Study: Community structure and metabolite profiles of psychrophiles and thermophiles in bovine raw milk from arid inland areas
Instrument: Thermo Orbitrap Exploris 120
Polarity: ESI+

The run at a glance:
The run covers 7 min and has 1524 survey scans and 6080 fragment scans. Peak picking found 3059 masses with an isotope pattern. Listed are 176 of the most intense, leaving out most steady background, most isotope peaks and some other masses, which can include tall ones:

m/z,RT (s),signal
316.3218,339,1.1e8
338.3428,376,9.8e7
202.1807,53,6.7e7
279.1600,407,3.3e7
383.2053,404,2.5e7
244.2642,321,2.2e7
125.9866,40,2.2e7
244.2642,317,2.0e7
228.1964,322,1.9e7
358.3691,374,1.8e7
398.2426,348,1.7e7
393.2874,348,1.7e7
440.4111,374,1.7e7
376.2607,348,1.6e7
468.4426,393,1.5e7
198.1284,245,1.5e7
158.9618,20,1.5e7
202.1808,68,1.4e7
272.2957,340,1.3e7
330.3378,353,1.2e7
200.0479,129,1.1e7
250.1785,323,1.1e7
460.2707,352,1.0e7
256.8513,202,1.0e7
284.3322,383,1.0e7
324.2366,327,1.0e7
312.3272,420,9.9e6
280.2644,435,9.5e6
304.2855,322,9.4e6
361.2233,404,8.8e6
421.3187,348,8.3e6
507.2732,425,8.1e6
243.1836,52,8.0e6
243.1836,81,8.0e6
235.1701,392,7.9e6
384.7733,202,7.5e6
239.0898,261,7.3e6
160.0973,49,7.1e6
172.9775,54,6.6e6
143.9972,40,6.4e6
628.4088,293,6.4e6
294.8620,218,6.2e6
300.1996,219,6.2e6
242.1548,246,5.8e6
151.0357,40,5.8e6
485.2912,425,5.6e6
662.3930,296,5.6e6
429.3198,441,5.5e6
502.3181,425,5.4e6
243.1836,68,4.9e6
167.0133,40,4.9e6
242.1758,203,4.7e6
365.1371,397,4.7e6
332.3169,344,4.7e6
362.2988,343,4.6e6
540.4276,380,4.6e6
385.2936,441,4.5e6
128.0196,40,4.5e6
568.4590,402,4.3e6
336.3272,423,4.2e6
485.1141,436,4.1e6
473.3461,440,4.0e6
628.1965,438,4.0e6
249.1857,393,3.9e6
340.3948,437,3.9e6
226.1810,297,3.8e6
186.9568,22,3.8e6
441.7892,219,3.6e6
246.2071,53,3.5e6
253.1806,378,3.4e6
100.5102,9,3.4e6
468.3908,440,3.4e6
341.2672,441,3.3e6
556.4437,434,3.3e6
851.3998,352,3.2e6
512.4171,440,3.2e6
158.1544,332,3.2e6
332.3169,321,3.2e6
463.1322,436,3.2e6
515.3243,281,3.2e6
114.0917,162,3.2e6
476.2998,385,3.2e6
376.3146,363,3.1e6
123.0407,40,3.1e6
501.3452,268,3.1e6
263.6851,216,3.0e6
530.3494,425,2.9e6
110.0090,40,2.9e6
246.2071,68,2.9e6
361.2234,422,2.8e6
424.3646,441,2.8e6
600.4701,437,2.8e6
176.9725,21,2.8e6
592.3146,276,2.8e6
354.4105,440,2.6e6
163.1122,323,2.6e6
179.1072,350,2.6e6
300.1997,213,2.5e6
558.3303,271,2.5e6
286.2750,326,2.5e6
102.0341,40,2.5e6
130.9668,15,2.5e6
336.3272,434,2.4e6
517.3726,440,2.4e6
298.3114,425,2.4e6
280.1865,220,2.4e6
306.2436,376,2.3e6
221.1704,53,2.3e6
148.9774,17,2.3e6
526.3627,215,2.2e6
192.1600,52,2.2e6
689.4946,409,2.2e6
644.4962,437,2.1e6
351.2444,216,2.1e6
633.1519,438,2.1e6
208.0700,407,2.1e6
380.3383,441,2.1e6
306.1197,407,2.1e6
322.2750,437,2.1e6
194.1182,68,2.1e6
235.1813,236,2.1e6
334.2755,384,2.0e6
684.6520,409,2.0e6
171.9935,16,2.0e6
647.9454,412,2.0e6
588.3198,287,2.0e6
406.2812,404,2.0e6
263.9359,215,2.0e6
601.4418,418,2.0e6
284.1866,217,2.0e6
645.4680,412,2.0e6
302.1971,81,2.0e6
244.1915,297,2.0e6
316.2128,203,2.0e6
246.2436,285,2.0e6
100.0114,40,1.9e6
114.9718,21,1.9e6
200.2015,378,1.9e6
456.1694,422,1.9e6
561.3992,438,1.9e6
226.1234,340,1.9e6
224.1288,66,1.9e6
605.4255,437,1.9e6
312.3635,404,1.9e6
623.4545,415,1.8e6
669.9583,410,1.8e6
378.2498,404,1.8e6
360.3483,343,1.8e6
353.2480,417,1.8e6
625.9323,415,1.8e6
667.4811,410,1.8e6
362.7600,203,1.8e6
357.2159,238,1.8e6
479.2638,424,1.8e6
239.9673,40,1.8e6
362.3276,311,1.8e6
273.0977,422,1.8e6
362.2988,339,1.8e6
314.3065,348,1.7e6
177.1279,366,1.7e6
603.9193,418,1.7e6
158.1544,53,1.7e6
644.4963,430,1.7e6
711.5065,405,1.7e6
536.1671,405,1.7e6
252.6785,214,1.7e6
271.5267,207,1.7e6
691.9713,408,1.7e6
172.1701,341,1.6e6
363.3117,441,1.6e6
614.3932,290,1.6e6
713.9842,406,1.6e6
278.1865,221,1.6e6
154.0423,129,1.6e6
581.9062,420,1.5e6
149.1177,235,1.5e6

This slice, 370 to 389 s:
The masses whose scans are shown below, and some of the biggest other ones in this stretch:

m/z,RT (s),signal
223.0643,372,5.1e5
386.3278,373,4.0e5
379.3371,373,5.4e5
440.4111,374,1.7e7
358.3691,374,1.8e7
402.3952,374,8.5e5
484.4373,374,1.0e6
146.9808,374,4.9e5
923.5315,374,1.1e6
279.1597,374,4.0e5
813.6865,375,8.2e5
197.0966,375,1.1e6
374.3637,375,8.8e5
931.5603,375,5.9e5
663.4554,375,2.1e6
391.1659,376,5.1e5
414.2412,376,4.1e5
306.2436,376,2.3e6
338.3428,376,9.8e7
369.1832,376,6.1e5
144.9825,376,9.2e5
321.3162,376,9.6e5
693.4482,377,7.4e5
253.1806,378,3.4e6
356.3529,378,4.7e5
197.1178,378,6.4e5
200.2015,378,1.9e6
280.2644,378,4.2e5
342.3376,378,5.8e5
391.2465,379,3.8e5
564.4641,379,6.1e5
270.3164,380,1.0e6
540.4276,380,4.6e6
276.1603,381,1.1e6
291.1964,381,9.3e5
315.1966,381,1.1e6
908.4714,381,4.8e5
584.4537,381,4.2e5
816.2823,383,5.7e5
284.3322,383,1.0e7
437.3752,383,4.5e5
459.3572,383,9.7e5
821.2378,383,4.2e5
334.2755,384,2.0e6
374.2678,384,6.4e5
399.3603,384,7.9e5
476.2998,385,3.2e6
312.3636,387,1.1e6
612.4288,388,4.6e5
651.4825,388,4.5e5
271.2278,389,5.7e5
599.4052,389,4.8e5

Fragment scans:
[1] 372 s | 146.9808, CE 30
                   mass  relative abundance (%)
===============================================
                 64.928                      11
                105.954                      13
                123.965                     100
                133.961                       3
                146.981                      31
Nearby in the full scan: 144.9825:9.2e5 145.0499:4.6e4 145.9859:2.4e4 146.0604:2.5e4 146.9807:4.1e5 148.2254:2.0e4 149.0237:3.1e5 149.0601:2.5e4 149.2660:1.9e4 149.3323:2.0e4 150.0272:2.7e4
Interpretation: Probably not a sample metabolite as such: magnesium adduct ion, MgC2H4N2O2Cl+. (p = 0.69)

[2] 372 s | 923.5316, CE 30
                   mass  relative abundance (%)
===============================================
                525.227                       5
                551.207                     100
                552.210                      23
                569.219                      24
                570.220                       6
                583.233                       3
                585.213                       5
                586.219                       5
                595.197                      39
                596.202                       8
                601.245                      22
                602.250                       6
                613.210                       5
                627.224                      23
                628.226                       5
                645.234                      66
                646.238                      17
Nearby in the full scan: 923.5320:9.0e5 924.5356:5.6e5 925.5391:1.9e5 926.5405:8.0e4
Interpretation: Ion formula probably C55H72N4NaO7+. (p = 0.62).
Assigned peaks:
m/z 585.213 C33H30N4NaO5+
m/z 595.197 C34H28N4NaO5+
m/z 627.224 C35H32N4NaO6+
m/z 645.234 C35H34N4NaO7+

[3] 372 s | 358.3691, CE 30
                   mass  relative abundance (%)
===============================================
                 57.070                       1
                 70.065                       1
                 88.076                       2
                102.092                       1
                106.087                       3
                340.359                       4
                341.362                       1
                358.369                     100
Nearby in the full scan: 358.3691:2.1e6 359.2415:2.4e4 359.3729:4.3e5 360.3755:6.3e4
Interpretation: The ion is C22H48NO2+. (p = 1.00).
Assigned peaks:
m/z 57.070 C4H9+
m/z 340.359 C22H46NO+
m/z 358.369 C22H48NO2+ (precursor)

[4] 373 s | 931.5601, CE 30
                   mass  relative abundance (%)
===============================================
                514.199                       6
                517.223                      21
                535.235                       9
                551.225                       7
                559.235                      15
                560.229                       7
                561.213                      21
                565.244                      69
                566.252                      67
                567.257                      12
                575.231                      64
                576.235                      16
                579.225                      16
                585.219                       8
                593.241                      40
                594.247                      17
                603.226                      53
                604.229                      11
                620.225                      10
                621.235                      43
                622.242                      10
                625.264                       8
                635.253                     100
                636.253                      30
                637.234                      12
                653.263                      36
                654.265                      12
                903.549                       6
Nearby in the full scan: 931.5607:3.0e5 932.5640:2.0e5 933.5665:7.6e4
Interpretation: Ion formula probably C56H75N4O8+. (p = 0.54).
Assigned peaks:
m/z 514.199 C29H28N3O6+
m/z 560.229 C32H34NO8+
m/z 561.213 C30H31N3O8+•
m/z 565.244 C30H35N3O8+•
m/z 566.252 C30H36N3O8+
m/z 575.231 C34H31N4O5+
m/z 579.225 C33H31N4O6+
m/z 593.241 C34H33N4O6+
m/z 603.226 C35H31N4O6+
m/z 621.235 C35H33N4O7+
m/z 635.253 C36H35N4O7+
m/z 653.263 C36H37N4O8+

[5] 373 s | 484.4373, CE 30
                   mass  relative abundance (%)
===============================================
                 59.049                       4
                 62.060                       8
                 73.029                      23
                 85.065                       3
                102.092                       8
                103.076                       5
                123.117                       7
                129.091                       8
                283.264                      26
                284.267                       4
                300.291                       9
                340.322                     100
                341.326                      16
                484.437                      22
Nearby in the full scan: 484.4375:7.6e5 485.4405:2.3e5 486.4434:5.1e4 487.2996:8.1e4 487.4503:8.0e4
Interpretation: Ion formula probably C29H58NO4+. (p = 0.88).
Assigned peaks:
m/z 62.060 C2H8NO+
m/z 73.029 C3H5O2+
m/z 102.092 C5H12NO+
m/z 103.076 C5H11O2+
m/z 123.117 C9H15+
m/z 129.091 C7H13O2+
m/z 283.264 C18H35O2+
m/z 300.291 C18H38NO2+
m/z 340.322 C21H42NO2+
m/z 484.437 C29H58NO4+ (precursor)

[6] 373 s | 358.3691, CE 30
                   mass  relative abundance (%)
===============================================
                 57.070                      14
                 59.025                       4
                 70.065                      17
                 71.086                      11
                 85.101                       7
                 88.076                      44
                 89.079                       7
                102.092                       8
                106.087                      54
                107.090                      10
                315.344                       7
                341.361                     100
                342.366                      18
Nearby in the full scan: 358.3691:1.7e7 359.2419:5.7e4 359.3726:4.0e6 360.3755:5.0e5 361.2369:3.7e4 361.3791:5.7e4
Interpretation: The ion is C22H48NO2+. (p = 1.00).
Assigned peaks:
m/z 57.070 C4H9+
m/z 71.086 C5H11+
m/z 85.101 C6H13+

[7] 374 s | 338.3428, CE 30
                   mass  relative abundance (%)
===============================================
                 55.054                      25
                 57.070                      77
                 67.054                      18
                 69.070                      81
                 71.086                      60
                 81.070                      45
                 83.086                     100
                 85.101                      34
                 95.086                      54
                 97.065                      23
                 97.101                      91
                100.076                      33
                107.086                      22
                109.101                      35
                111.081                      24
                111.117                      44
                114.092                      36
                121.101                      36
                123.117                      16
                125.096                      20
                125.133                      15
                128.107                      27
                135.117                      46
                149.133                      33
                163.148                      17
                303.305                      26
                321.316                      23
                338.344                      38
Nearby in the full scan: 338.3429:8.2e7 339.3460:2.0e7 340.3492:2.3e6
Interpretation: The ion is C22H44NO+. (p = 1.00). Class: Fatty Acyls.
Assigned peaks:
m/z 55.054 C4H7+
m/z 57.070 C4H9+
m/z 67.054 C5H7+
m/z 69.070 C5H9+
m/z 71.086 C5H11+
m/z 81.070 C6H9+
m/z 83.086 C6H11+
m/z 85.101 C6H13+
m/z 95.086 C7H11+
m/z 97.065 C6H9O+
m/z 97.101 C7H13+
m/z 100.076 C5H10NO+
m/z 107.086 C8H11+
m/z 109.101 C8H13+
m/z 111.081 C7H11O+
m/z 111.117 C8H15+
m/z 114.092 C6H12NO+
m/z 121.101 C9H13+
m/z 123.117 C9H15+
m/z 125.096 C8H13O+
m/z 125.133 C9H17+
m/z 128.107 C7H14NO+
m/z 135.117 C10H15+
m/z 149.133 C11H17+
m/z 163.148 C12H19+
m/z 303.305 C22H39+
m/z 321.316 C22H41O+
m/z 338.344 C22H44NO+ (precursor)

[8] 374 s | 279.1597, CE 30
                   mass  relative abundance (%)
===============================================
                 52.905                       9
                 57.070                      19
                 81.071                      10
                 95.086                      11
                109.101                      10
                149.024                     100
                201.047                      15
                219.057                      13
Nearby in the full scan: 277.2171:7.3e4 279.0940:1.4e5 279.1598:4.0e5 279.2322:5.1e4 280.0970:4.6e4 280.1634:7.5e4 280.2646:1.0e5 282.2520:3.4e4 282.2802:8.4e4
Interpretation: Likely Dibutyl phthalate, CCCCOC(=O)c1ccccc1C(=O)OCCCC or a close isomer (C16H22O4, [M+H]+). (p = 0.80). Class: Benzene and substituted derivatives.
Assigned peaks:
m/z 57.070 C4H9+
m/z 81.071 C6H9+
m/z 95.086 C7H11+
m/z 109.101 C8H13+
m/z 149.024 C8H5O3+

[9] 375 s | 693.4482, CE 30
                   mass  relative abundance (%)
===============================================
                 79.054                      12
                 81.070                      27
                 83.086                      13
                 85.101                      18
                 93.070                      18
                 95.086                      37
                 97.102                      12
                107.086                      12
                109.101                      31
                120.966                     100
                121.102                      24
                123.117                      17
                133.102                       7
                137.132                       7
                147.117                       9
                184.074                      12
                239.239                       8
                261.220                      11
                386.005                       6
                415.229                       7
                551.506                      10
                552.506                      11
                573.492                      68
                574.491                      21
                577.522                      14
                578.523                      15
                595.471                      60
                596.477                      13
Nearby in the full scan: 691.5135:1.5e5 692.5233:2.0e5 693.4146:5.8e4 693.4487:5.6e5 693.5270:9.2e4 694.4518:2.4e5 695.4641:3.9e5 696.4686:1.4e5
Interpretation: The ion is C37H67NaO8P+. (p = 0.98). Class: Glycerophospholipids.
Assigned peaks:
m/z 79.054 C6H7+
m/z 81.070 C6H9+
m/z 83.086 C6H11+
m/z 85.101 C6H13+
m/z 93.070 C7H9+
m/z 95.086 C7H11+
m/z 97.102 C7H13+
m/z 107.086 C8H11+
m/z 109.101 C8H13+
m/z 121.102 C9H13+
m/z 123.117 C9H15+
m/z 133.102 C10H13+
m/z 137.132 C10H17+
m/z 147.117 C11H15+
m/z 239.239 C16H31O+
m/z 261.220 C16H30NaO+
m/z 551.506 C35H67O4+
m/z 595.471 C37H64NaO4+

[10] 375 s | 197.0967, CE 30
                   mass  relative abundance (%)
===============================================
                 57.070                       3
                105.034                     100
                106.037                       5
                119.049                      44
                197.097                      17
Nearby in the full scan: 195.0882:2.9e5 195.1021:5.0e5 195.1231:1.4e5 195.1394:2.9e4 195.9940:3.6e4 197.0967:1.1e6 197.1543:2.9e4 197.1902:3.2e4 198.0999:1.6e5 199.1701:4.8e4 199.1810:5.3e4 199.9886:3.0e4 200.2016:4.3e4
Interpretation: The ion is C14H13O+. (p = 1.00). Class: Benzene and substituted derivatives.
Assigned peaks:
m/z 105.034 C7H5O+
m/z 119.049 C8H7O+
m/z 197.097 C14H13O+ (precursor)

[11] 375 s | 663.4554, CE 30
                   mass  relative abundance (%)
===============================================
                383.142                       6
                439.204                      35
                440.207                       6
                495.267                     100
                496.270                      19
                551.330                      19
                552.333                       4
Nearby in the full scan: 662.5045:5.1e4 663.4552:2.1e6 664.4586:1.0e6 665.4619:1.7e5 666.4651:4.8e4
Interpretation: Likely Tris(2,4-di-tert-butylphenyl)phosphate, CC(C)(C)c1ccc(OP(=O)(Oc2ccc(C(C)(C)C)cc2C(C)(C)C)Oc2ccc(C(C)(C)C)cc2C(C)(C)C)c(C(C)(C)C)c1 (C42H63O4P, [M+H]+). (p = 0.83). Class: Organic phosphoric acids and derivatives.
Assigned peaks:
m/z 383.142 C22H24O4P+
m/z 439.204 C26H32O4P+
m/z 495.267 C30H40O4P+
m/z 551.330 C34H48O4P+
Candidates for C42H63O4P [M+H]+, with the chance of each:
83% Tris(2,4-di-tert-butylphenyl)phosphate, CC(C)(C)c1ccc(OP(=O)(Oc2ccc(C(C)(C)C)cc2C(C)(C)C)Oc2ccc(C(C)(C)C)cc2C(C)(C)C)c(C(C)(C)C)c1
17% not listed

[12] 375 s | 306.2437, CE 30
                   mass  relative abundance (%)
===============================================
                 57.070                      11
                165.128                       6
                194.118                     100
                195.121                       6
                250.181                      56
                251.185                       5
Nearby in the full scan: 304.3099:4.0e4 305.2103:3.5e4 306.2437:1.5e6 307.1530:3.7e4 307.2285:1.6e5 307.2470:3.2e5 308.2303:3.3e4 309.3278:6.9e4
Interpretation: The ion is C19H32NO2+. (p = 1.00). Class: Benzene and substituted derivatives.
Assigned peaks:
m/z 57.070 C4H9+
m/z 165.128 C11H17O+
m/z 194.118 C11H16NO2+
m/z 250.181 C15H24NO2+

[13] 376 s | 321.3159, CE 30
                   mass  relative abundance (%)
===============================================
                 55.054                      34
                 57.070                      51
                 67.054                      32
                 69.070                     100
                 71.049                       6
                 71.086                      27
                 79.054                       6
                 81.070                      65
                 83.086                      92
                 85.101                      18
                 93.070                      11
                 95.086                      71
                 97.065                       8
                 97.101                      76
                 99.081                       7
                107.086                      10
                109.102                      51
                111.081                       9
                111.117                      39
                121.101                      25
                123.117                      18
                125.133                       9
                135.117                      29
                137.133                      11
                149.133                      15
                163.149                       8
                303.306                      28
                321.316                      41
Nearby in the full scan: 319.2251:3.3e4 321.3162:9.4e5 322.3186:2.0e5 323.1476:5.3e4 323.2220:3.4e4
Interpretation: Appears at about the same time as scan 7, whose fragments include this mass, so it may be a piece formed before the scan. Without that clue: The ion is C22H41O+. (p = 1.00). Class: Fatty Acyls.
Assigned peaks:
m/z 55.054 C4H7+
m/z 57.070 C4H9+
m/z 67.054 C5H7+
m/z 69.070 C5H9+
m/z 71.049 C4H7O+
m/z 71.086 C5H11+
m/z 79.054 C6H7+
m/z 81.070 C6H9+
m/z 83.086 C6H11+
m/z 85.101 C6H13+
m/z 93.070 C7H9+
m/z 95.086 C7H11+
m/z 97.065 C6H9O+
m/z 97.101 C7H13+
m/z 99.081 C6H11O+
m/z 107.086 C8H11+
m/z 109.102 C8H13+
m/z 111.081 C7H11O+
m/z 111.117 C8H15+
m/z 121.101 C9H13+
m/z 123.117 C9H15+
m/z 125.133 C9H17+
m/z 135.117 C10H15+
m/z 137.133 C10H17+
m/z 149.133 C11H17+
m/z 163.149 C12H19+
m/z 303.306 C22H39+
m/z 321.316 C22H41O+ (precursor)

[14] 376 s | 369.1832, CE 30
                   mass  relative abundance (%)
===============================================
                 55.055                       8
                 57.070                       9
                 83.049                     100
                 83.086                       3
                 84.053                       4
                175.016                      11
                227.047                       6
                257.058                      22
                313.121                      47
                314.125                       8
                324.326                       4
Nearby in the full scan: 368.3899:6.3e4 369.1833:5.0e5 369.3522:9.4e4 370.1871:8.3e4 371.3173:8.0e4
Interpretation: Ion formula probably C19H30O5P+. (p = 0.67).
Assigned peaks:
m/z 55.055 C4H7+
m/z 57.070 C4H9+
m/z 83.049 C5H7O+
m/z 175.016 C6H8O4P+
m/z 227.047 C10H12O4P+
m/z 257.058 C11H14O5P+
m/z 313.121 C15H22O5P+
Candidates for C19H29O5P [M+H]+, with the chance of each:
14% CC(C)(C)c1ccc(OP2(=O)OCC3(COC3)CO2)c(C(C)(C)C)c1 (in silico)
86% not listed

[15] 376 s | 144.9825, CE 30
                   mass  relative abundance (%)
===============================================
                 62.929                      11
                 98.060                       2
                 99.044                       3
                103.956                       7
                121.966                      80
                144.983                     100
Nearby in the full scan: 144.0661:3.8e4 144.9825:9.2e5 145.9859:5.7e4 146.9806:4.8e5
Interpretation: Reads as inorganic or metal-containing ion. (p = 0.80)

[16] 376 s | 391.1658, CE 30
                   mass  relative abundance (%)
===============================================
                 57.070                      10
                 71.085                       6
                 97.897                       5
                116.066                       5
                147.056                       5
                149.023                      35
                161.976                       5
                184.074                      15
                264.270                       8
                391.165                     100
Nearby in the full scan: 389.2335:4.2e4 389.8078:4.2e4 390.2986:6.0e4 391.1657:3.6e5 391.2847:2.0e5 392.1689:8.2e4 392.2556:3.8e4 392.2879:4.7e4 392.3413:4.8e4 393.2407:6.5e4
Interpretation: By mass alone: 149.023 C8H5O3+, 71.085 C5H11+, 57.070 C4H9+. Often a marker: 149.023 (phthalate); isomers are possible. Formula: undetermined. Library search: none.

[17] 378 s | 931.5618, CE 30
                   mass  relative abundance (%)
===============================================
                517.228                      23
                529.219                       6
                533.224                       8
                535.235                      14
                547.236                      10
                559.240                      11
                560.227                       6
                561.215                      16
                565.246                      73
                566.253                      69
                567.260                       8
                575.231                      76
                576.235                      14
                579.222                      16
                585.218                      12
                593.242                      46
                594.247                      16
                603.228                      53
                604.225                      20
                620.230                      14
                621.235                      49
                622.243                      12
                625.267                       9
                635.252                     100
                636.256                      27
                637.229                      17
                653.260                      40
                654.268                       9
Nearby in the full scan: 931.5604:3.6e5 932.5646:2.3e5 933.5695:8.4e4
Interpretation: Ion formula probably C56H75N4O8+. (p = 0.54).
Assigned peaks:
m/z 517.228 C34H31NO4+•
m/z 547.236 C33H31N4O4+
m/z 561.215 C33H29N4O5+
m/z 565.246 C33H33N4O5+
m/z 566.253 C33H34N4O5+•
m/z 575.231 C34H31N4O5+
m/z 585.218 C37H31NO6+•
m/z 593.242 C34H33N4O6+
m/z 603.228 C37H33NO7+•
m/z 620.230 C37H34NO8+
m/z 621.235 C35H33N4O7+
m/z 622.243 C35H34N4O7+•
m/z 625.267 C35H37N4O7+
m/z 635.252 C36H35N4O7+

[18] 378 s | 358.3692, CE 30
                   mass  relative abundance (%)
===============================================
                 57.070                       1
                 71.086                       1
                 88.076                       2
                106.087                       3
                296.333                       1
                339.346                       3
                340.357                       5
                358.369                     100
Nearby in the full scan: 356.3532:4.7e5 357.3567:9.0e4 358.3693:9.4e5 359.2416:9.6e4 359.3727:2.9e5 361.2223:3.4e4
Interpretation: The ion is C22H48NO2+.

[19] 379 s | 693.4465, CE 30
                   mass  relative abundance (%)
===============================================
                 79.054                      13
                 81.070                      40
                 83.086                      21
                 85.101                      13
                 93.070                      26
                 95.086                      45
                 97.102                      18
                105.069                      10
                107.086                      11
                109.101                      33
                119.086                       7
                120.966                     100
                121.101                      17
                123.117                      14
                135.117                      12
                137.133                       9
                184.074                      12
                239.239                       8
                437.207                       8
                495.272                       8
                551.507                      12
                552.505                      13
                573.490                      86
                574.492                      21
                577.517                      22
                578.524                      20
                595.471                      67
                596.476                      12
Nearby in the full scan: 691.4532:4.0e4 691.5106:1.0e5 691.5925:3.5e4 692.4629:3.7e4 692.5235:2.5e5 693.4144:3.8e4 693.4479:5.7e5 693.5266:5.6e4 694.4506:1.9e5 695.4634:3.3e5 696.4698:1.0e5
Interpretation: The ion is C37H67NaO8P+. (p = 0.98). Class: Glycerophospholipids.
Assigned peaks:
m/z 79.054 C6H7+
m/z 81.070 C6H9+
m/z 83.086 C6H11+
m/z 85.101 C6H13+
m/z 93.070 C7H9+
m/z 95.086 C7H11+
m/z 97.102 C7H13+
m/z 105.069 C8H9+
m/z 107.086 C8H11+
m/z 109.101 C8H13+
m/z 119.086 C9H11+
m/z 121.101 C9H13+
m/z 123.117 C9H15+
m/z 135.117 C10H15+
m/z 137.133 C10H17+
m/z 239.239 C16H31O+
m/z 437.207 C21H35NaO6P+
m/z 595.471 C37H64NaO4+

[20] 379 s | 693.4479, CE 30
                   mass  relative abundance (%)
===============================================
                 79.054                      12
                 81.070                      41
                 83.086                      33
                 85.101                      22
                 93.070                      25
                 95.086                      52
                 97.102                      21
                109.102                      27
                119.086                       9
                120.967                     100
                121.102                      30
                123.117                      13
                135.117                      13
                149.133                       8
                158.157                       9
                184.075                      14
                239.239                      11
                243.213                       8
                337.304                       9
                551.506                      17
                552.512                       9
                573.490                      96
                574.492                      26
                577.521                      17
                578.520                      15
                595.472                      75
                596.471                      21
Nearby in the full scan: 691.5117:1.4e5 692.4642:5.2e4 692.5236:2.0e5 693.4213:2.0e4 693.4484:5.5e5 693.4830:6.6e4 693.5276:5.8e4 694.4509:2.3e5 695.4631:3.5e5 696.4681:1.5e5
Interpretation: The ion is C37H67NaO8P+. (p = 0.98). Class: Glycerophospholipids.
Assigned peaks:
m/z 79.054 C6H7+
m/z 81.070 C6H9+
m/z 83.086 C6H11+
m/z 85.101 C6H13+
m/z 93.070 C7H9+
m/z 95.086 C7H11+
m/z 97.102 C7H13+
m/z 109.102 C8H13+
m/z 119.086 C9H11+
m/z 121.102 C9H13+
m/z 123.117 C9H15+
m/z 135.117 C10H15+
m/z 149.133 C11H17+
m/z 551.506 C35H67O4+
m/z 595.472 C37H64NaO4+

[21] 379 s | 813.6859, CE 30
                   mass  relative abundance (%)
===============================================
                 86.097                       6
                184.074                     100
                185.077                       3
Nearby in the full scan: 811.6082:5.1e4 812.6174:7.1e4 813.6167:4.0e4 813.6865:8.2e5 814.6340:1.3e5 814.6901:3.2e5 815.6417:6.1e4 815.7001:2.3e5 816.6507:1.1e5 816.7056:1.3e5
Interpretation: [M+H]+ of SM 42:2;O2, C47H93N2O6P. (p = 0.98).
Assigned peaks:
m/z 86.097 C5H12N+
m/z 184.074 C5H15NO4P+

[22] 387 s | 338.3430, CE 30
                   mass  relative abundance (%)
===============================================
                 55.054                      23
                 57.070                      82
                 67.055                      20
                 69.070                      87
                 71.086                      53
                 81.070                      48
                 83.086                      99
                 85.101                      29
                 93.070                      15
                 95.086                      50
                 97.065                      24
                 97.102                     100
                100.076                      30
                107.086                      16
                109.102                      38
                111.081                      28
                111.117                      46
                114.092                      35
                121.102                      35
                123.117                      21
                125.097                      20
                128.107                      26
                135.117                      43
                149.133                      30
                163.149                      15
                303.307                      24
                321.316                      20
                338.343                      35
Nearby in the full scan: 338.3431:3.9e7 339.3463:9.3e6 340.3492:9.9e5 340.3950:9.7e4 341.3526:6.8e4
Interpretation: C22H44NO+; most likely C22H43NO as [M+H]+. No structure assigned. (p = 0.95). Class: Fatty Acyls.
Assigned peaks:
m/z 55.054 C4H7+
m/z 57.070 C4H9+
m/z 67.055 C5H7+
m/z 69.070 C5H9+
m/z 71.086 C5H11+
m/z 81.070 C6H9+
m/z 83.086 C6H11+
m/z 85.101 C6H13+
m/z 93.070 C7H9+
m/z 95.086 C7H11+
m/z 97.065 C6H9O+
m/z 97.102 C7H13+
m/z 100.076 C5H10NO+
m/z 107.086 C8H11+
m/z 109.102 C8H13+
m/z 111.081 C7H11O+
m/z 111.117 C8H15+
m/z 114.092 C6H12NO+
m/z 121.102 C9H13+
m/z 123.117 C9H15+
m/z 125.097 C8H13O+
m/z 128.107 C7H14NO+
m/z 135.117 C10H15+
m/z 149.133 C11H17+
m/z 163.149 C12H19+
m/z 303.307 C22H39+
m/z 321.316 C22H41O+
m/z 338.343 C22H44NO+ (precursor)

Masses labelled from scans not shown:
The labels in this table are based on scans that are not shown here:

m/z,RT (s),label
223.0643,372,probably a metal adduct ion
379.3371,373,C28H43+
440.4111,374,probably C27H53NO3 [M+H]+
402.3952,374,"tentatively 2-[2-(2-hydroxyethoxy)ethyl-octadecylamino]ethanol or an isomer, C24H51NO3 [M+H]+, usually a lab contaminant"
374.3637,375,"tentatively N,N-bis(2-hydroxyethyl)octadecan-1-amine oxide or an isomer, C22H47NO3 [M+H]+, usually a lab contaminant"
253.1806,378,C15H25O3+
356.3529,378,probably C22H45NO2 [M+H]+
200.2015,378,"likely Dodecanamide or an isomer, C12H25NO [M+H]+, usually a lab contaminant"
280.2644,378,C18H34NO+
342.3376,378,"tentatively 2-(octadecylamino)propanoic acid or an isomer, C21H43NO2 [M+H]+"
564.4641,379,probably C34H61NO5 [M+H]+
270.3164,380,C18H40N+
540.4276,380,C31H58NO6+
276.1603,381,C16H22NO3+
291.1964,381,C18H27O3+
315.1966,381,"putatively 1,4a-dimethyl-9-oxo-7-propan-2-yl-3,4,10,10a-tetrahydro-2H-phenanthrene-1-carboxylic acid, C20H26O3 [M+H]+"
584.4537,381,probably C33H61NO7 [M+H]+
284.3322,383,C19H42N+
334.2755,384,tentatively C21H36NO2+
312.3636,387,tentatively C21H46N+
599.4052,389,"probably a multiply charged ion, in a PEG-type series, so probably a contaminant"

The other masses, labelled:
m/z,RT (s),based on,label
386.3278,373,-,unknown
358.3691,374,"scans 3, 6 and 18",C22H48NO2+
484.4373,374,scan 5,tentatively C29H58NO4+
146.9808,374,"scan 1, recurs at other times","probably a magnesium adduct ion (perhaps background, or a peak's tail)"
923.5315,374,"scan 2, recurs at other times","tentatively C55H72N4NaO7+ (perhaps background, or a peak's tail)"
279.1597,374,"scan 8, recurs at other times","likely Dibutyl phthalate or an isomer, C16H22O4 [M+H]+, usually a lab contaminant (perhaps background, or a peak's tail)"
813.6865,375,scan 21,"SM 42:2;O2, C47H93N2O6P [M+H]+"
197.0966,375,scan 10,C14H13O+
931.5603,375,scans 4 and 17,tentatively C56H75N4O8+
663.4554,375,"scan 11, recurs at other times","likely Tris(2,4-di-tert-butylphenyl)phosphate, C42H63O4P [M+H]+, usually a lab contaminant (perhaps background, or a peak's tail)"
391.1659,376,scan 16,unknown
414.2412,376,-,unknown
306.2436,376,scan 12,C19H32NO2+
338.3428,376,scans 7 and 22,probably C22H43NO [M+H]+
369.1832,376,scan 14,tentatively C19H30O5P+
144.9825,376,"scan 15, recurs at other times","probably an inorganic or metal-containing ion (perhaps background, or a peak's tail)"
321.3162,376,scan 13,C22H41O+
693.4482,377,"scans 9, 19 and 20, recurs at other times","C37H67NaO8P+ (perhaps background, or a peak's tail)"
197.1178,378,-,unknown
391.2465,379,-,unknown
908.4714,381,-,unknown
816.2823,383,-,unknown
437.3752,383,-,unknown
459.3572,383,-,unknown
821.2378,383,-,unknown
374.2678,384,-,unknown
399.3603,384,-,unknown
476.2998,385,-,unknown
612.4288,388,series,"probably a PEG-type polymer or detergent, in a series with steps of C2H4O"
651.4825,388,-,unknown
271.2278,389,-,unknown